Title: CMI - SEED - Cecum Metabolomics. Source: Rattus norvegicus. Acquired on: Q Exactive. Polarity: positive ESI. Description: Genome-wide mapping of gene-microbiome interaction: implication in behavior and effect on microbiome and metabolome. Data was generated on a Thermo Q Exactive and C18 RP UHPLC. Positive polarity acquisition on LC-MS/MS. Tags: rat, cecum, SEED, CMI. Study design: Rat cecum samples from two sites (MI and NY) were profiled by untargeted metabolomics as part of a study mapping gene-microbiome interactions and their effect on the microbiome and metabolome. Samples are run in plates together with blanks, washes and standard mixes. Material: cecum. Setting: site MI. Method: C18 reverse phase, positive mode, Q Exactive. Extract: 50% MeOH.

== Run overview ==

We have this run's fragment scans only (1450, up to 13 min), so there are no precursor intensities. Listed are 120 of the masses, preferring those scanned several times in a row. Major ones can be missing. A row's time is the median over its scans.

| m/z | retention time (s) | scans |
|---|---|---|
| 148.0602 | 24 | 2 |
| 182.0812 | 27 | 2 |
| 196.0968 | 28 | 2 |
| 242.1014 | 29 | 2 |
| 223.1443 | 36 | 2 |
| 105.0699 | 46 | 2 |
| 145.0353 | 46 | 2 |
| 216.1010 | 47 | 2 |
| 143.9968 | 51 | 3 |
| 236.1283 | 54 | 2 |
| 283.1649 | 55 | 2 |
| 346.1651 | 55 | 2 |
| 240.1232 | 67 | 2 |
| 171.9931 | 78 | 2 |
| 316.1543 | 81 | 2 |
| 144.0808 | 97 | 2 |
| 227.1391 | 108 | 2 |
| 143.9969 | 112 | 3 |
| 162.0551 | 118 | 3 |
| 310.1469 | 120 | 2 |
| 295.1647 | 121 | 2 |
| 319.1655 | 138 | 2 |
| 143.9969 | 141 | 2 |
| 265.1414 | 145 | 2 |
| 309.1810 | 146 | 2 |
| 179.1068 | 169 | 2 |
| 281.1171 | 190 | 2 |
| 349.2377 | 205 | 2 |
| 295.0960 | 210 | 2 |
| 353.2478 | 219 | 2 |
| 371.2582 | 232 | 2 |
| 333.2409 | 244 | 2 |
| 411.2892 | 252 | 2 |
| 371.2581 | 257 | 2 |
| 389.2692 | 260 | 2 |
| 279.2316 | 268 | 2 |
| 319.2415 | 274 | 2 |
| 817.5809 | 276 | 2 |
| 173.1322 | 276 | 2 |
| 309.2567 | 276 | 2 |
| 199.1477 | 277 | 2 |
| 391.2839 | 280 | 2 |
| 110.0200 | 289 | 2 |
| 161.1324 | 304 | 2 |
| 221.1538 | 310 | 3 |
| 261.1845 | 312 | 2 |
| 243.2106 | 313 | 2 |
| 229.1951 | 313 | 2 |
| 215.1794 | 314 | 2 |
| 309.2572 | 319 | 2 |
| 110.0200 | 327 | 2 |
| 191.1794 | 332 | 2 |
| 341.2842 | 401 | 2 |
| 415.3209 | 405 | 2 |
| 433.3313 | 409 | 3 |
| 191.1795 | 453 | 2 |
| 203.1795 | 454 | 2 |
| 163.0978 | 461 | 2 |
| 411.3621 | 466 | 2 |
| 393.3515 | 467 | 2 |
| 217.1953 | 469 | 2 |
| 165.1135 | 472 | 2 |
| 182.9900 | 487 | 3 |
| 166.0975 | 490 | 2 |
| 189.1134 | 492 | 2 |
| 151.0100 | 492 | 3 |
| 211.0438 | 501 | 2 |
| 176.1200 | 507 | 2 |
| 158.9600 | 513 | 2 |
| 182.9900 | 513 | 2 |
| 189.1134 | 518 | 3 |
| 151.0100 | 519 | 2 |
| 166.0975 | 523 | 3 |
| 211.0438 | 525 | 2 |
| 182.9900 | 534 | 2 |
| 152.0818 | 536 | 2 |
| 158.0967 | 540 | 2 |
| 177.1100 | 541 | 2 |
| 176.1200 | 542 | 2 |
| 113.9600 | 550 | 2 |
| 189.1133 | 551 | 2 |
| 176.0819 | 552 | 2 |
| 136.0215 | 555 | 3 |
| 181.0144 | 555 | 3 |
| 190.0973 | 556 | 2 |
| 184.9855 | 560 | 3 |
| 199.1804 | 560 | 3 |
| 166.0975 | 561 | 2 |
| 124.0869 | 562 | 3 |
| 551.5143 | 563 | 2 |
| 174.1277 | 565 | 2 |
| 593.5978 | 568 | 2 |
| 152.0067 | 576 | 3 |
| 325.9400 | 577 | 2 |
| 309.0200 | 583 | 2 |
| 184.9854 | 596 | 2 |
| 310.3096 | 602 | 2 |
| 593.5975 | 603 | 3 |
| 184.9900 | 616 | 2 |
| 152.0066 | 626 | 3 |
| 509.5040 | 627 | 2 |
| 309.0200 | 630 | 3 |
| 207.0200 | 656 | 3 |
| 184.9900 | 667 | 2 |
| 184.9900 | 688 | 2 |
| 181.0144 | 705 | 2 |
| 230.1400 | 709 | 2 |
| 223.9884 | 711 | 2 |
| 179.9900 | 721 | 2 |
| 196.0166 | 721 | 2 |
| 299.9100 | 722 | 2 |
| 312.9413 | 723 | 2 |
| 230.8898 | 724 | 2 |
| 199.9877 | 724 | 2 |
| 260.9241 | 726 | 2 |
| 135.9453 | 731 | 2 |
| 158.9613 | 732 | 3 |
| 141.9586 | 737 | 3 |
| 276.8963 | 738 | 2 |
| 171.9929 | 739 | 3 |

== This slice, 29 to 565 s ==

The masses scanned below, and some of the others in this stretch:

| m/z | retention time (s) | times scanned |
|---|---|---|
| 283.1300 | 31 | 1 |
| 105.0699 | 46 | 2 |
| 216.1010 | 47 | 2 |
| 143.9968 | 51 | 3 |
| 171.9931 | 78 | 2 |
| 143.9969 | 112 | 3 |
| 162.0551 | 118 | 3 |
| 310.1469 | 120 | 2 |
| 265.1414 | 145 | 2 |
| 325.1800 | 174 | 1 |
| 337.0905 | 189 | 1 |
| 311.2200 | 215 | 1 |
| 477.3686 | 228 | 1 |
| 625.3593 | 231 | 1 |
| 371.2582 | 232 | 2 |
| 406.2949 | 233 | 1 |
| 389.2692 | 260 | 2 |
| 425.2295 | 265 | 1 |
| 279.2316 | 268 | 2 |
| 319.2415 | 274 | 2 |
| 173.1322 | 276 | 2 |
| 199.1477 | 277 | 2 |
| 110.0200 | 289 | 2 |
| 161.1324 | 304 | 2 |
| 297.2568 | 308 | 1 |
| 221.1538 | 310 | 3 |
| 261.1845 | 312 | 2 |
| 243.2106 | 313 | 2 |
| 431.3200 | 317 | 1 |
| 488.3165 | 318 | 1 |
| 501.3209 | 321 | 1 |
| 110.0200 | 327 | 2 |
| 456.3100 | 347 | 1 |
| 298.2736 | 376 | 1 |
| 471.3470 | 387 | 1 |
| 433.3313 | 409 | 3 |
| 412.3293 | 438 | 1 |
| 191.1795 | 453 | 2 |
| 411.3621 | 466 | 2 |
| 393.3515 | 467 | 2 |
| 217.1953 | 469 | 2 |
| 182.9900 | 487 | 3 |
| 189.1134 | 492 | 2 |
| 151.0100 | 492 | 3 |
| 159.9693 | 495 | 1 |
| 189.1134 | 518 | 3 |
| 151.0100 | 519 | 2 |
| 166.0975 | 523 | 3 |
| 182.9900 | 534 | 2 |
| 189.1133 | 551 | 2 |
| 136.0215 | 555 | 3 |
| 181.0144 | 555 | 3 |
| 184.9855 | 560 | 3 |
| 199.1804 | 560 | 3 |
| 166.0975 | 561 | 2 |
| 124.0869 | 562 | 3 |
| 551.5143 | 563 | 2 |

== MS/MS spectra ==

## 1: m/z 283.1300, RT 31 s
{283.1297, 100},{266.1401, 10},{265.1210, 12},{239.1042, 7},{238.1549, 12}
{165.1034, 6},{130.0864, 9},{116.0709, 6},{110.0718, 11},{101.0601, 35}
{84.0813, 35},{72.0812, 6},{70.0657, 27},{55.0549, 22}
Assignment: Best ion formula, uncertain: C13H19N2O5+. This scan alone may not settle the call.
Chance of each structure for C13H18N2O5 [M+H]+: Thr-Tyr, CC(O)C(N)C(=O)NC(Cc1ccc(O)cc1)C(=O)O 40% | something else 60%
Peak assignments: 283.1297 C13H19N2O5+ (precursor) | 130.0864 C6H12NO2+ | 116.0709 C5H10NO2+ | 101.0601 C5H9O2+ | 84.0813 C5H10N+ | 72.0812 C4H10N+ | 70.0657 C4H8N+ | 55.0549 C4H7+

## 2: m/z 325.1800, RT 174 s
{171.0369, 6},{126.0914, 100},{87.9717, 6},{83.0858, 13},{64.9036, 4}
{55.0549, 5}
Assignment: Fragments with one fitting formula: 126.0914 C7H12NO+, 83.0858 C6H11+, 55.0549 C4H7+. No confident formula. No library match.

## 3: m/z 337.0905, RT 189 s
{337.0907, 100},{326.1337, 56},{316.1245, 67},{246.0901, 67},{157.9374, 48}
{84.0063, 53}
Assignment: Composition C15H14N4NaO4+; not identified further. This ion alone may not settle the call.

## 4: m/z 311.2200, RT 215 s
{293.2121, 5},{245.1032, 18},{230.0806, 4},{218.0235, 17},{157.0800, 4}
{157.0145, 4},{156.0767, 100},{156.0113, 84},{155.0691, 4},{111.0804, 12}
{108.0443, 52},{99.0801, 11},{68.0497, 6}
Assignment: Fragments with one fitting formula: 156.0767 C6H10N3O2+, 111.0804 C7H11O+, 108.0443 C6H6NO+, 68.0497 C4H6N+. No confident formula. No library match.

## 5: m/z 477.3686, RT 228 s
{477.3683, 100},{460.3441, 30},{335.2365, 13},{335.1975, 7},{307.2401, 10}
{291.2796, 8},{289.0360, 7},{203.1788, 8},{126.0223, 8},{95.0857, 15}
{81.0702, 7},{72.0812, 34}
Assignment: Best ion formula, uncertain: C28H49N2O4+.
Peak assignments: 477.3683 C28H49N2O4+ (precursor) | 460.3441 C28H46NO4+ | 335.1975 C18H27N2O4+ | 291.2796 C19H35N2+ | 203.1788 C15H23+ | 95.0857 C7H11+ | 81.0702 C6H9+ | 72.0812 C4H10N+

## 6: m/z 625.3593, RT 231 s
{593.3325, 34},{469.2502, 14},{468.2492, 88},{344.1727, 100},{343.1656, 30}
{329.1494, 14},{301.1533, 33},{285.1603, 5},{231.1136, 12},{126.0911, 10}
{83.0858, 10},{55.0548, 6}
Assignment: Ion C34H49N4O7+, likely [M+H]+ of C34H48N4O7; structure open.
Peak assignments: 593.3325 C33H45N4O6+ | 468.2492 C26H34N3O5+ | 344.1727 C19H24N2O4+• | 343.1656 C19H23N2O4+ | 329.1494 C18H21N2O4+ | 301.1533 C14H23NO6+• | 285.1603 C17H21N2O2+ | 231.1136 C13H15N2O2+ | 126.0911 C7H12NO+ | 83.0858 C6H11+ | 55.0548 C4H7+

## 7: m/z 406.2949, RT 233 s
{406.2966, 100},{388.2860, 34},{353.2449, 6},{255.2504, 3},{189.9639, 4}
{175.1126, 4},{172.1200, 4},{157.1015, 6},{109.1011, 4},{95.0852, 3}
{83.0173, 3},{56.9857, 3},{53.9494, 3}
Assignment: Composition C24H40NO4+; not identified further.
Chance of each structure for C24H39NO4 [M+H]+: CC(CCC(=O)O)C1CCC2C3NC(=O)CC4CC(O)CCC4(C)C3CCC12C 5% | CC(CCC(=O)O)C1CCC2C3CCC4CC(O)CCC4(C)C3CC(=O)NC12C 4% | CC(CCC(=O)O)C1CCC2C3C(O)CC4CC(N)CCC4(C)C3CC(=O)C12C 4% | something else 87%
Peak assignments: 406.2966 C24H40NO4+ (precursor) | 388.2860 C24H38NO3+ | 175.1126 C12H15O+ | 157.1015 C12H13+ | 109.1011 C8H13+ | 95.0852 C7H11+

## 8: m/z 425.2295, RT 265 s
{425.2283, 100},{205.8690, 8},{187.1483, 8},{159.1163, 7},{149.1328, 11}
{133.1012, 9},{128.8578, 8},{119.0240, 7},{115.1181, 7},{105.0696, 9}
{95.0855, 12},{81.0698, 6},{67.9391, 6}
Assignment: Ion C24H34NaO5+, likely [M+Na]+ of C24H34O5; structure open.
Chance of each structure for C24H34O5 [M+Na]+: Dehydrocholic acid, CC(CCC(=O)O)C1CCC2C3C(=O)CC4CC(=O)CCC4(C)C3CC(=O)C12C 23% | Gamabufotalin, CC12CCC(O)CC1CCC1C2C(O)CC2(C)C(c3ccc(=O)oc3)CCC12O 11% | 1beta-hydroxybufalin, CC12C(O)CC(O)CC1CCC1C2CCC2(C)C(c3ccc(=O)oc3)CCC12O 4% | 19-Hydroxybufalin, CC12CCC3C(CCC4CC(O)CCC43CO)C1(O)CCC2c1ccc(=O)oc1 3% | something else 59%
Peak assignments: 425.2283 C24H34NaO5+ (precursor) | 187.1483 C14H19+ | 159.1163 C12H15+ | 149.1328 C11H17+ | 133.1012 C10H13+ | 105.0696 C8H9+ | 95.0855 C7H11+ | 81.0698 C6H9+

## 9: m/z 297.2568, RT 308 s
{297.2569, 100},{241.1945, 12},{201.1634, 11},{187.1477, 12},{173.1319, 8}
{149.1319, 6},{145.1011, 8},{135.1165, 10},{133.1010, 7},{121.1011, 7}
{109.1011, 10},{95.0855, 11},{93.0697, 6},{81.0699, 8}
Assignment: Composition C22H33+; not identified further.
Peak assignments: 297.2569 C22H33+ (precursor) | 241.1945 C18H25+ | 201.1634 C15H21+ | 187.1477 C14H19+ | 173.1319 C13H17+ | 149.1319 C11H17+ | 145.1011 C11H13+ | 135.1165 C10H15+ | 133.1010 C10H13+ | 121.1011 C9H13+ | 109.1011 C8H13+ | 95.0855 C7H11+ | 93.0697 C7H9+ | 81.0699 C6H9+

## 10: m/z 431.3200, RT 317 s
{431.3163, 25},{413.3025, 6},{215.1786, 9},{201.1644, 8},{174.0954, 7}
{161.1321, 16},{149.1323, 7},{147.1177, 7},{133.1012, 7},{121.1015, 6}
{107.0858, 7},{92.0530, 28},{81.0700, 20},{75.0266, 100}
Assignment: Fragments with one fitting formula: 161.1321 C12H17+, 149.1323 C11H17+, 133.1012 C10H13+, 121.1015 C9H13+, 107.0858 C8H11+, 81.0700 C6H9+. No confident formula. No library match.

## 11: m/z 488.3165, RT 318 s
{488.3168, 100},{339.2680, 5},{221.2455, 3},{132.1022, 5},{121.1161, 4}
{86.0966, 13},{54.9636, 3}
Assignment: Composition C27H47NNaO3S+; not identified further. Likely class: Steroids and steroid derivatives. This ion alone may not settle the call.
Peak assignments: 488.3168 C27H47NNaO3S+ (precursor) | 132.1022 C6H14NO2+ | 86.0966 C5H12N+

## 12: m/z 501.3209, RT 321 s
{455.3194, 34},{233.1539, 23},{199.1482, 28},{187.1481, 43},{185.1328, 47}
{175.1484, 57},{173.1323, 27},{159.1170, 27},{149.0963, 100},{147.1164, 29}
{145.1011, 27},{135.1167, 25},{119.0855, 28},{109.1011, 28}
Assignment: Ion C30H45O6+, likely [M+H]+ of C30H44O6; structure open. Likely class: Prenol lipids.
Chance of each structure for C30H44O6 [M+H]+: Diospyric acid a, C=C1CCC2(C(=O)O)CCC3(C)C(=CCC4C5(C)CCC(O)C(C)(C(=O)O)C5CCC43C)C2C1(C)O 8% | CC1=C(C)C2C3=CCC4C5(C)CC(O)C(O)C(C)(C(=O)O)C5CCC4(C)C3(C)CCC2C(C(=O)O)C1 4% | CC1CC(=O)C2(C)CCC3(C)C(=C(O)C(=O)C4C5(C)CCC(O)C(C)(C(=O)O)C5CCC43C)C2C1C 4% | CC1(C)C=C2C3=CCC4C5(C)CC(O)C(O)C(C)(C(=O)O)C5CCC4(C)C3(C)CCC2(C(=O)O)CC1 3% | something else 81%
Peak assignments: 233.1539 C15H21O2+ | 199.1482 C15H19+ | 187.1481 C14H19+ | 185.1328 C14H17+ | 175.1484 C13H19+ | 173.1323 C13H17+ | 159.1170 C12H15+ | 149.0963 C10H13O+ | 147.1164 C11H15+ | 145.1011 C11H13+ | 135.1167 C10H15+ | 119.0855 C9H11+ | 109.1011 C8H13+

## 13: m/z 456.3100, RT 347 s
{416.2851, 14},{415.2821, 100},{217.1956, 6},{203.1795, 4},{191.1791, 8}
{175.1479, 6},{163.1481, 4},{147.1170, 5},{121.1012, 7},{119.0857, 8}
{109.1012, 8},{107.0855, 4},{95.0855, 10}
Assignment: Fragments with one fitting formula: 147.1170 C11H15+, 121.1012 C9H13+, 119.0857 C9H11+, 109.1012 C8H13+, 95.0855 C7H11+. Ranked ion formulas (unconfirmed): C21H47NO7P+, score 0.14. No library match.

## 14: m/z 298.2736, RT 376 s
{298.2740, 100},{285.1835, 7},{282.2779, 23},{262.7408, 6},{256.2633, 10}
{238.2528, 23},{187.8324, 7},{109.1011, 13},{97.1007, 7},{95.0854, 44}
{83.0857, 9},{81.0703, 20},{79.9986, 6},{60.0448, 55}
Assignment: Composition C18H36NO2+; not identified further.
Peak assignments: 298.2740 C18H36NO2+ (precursor) | 256.2633 C16H34NO+ | 238.2528 C16H32N+ | 109.1011 C8H13+ | 97.1007 C7H13+ | 95.0854 C7H11+ | 83.0857 C6H11+ | 81.0703 C6H9+ | 60.0448 C2H6NO+

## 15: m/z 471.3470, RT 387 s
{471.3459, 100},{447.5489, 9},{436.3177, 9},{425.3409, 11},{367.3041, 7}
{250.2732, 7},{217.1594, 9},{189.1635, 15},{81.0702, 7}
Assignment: Composition C30H47O4+; not identified further.
Peak assignments: 471.3459 C30H47O4+ (precursor) | 425.3409 C29H45O2+ | 217.1594 C15H21O+ | 189.1635 C14H21+ | 81.0702 C6H9+

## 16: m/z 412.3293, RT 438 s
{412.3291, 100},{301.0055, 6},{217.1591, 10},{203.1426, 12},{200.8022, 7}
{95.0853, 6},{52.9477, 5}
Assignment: Ion C28H43O2+, likely [M+H]+ of C28H42O2; structure open. The selected precursor is its M+1 isotope peak.

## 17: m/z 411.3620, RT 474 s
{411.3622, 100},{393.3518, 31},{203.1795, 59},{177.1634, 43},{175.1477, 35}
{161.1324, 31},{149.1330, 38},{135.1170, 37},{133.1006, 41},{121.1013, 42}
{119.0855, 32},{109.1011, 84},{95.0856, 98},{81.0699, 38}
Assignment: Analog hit: Soyaspongenol C | CC1(C)C=CC2(C)CCC3(C)C(=CCC4C5(C)CCC(O)C(C)(CO)C5CCC43C)C2C1 | [M+H]+ | delta -30.0106 | -CH2O. Likely C29H46O, observed as [M+H]+. The link is tentative.
Peak assignments: 411.3622 C29H47O+ (precursor) | 393.3518 C29H45+ | 203.1795 C15H23+ | 177.1634 C13H21+ | 175.1477 C13H19+ | 161.1324 C12H17+ | 149.1330 C11H17+ | 135.1170 C10H15+ | 133.1006 C10H13+ | 121.1013 C9H13+ | 119.0855 C9H11+ | 109.1011 C8H13+ | 95.0856 C7H11+ | 81.0699 C6H9+

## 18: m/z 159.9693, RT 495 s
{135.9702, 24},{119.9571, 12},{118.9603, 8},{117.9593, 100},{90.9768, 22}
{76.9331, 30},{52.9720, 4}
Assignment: Likely inorganic or metal-containing ion.

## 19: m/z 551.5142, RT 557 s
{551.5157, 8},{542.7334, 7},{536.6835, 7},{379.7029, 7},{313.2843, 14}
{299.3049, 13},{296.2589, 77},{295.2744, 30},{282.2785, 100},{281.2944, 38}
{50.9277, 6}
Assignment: Best ion formula, uncertain: C34H67N2O3+.
Peak assignments: 551.5157 C34H67N2O3+ (precursor) | 313.2843 C18H37N2O2+ | 299.3049 C18H39N2O+ | 296.2589 C18H34NO2+ | 295.2744 C18H35N2O+ | 282.2785 C18H36NO+ | 281.2944 C18H37N2+

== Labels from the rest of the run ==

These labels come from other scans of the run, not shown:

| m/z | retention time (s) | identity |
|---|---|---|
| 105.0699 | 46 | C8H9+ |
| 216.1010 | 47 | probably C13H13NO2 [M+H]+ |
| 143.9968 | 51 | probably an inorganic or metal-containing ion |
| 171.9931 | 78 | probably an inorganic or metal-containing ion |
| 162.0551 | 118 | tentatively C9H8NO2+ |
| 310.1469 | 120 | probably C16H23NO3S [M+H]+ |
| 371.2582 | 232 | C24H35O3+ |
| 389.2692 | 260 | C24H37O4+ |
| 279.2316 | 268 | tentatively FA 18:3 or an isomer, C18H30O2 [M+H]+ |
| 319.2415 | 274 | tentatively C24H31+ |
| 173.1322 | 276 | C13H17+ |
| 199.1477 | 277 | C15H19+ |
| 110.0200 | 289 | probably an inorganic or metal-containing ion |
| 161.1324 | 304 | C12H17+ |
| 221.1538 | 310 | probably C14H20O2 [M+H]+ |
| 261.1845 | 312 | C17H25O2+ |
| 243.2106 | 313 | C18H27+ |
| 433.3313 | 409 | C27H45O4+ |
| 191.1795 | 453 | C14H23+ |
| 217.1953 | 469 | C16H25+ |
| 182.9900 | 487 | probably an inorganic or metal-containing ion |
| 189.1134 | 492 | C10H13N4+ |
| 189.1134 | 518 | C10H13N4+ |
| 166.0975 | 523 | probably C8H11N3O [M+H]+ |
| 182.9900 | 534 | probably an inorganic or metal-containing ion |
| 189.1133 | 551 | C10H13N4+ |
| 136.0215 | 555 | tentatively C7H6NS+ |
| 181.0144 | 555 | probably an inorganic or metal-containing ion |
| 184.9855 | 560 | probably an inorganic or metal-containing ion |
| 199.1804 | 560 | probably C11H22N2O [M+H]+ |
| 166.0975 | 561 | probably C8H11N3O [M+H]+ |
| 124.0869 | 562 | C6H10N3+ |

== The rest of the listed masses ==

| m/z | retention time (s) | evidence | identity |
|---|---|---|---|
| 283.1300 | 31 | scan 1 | tentatively C13H19N2O5+ |
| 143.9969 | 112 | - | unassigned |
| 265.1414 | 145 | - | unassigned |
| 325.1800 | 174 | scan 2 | unassigned |
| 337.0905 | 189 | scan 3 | probably C15H14N4NaO4+ |
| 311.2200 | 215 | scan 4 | unassigned |
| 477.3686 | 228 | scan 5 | tentatively C28H49N2O4+ |
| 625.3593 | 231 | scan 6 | probably C34H48N4O7 [M+H]+ |
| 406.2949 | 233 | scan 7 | C24H40NO4+ |
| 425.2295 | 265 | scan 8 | probably C24H34O5 [M+Na]+ |
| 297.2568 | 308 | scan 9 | C22H33+ |
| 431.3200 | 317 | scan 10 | unassigned |
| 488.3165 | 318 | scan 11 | probably C27H47NNaO3S+ |
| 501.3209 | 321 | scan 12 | probably C30H44O6 [M+H]+ |
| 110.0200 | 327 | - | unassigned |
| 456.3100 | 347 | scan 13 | unassigned |
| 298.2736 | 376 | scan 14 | C18H36NO2+ |
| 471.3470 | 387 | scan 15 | C30H47O4+ |
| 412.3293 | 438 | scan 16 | perhaps an isotope peak of C28H43O2+ |
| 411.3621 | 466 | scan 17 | probably C29H46O [M+H]+ |
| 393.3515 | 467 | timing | probably [M+H-H2O]+ of the molecule that gives 411.3621 (C29H46O) |
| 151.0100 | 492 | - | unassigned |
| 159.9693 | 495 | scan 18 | probably an inorganic or metal-containing ion |
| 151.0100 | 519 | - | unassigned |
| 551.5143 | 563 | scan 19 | tentatively C34H67N2O3+ |

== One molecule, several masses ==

- At 466 s, 2 masses probably come from one molecule, C29H46O: 411.3621 [M+H]+ and 393.3515 [M+H-H2O]+.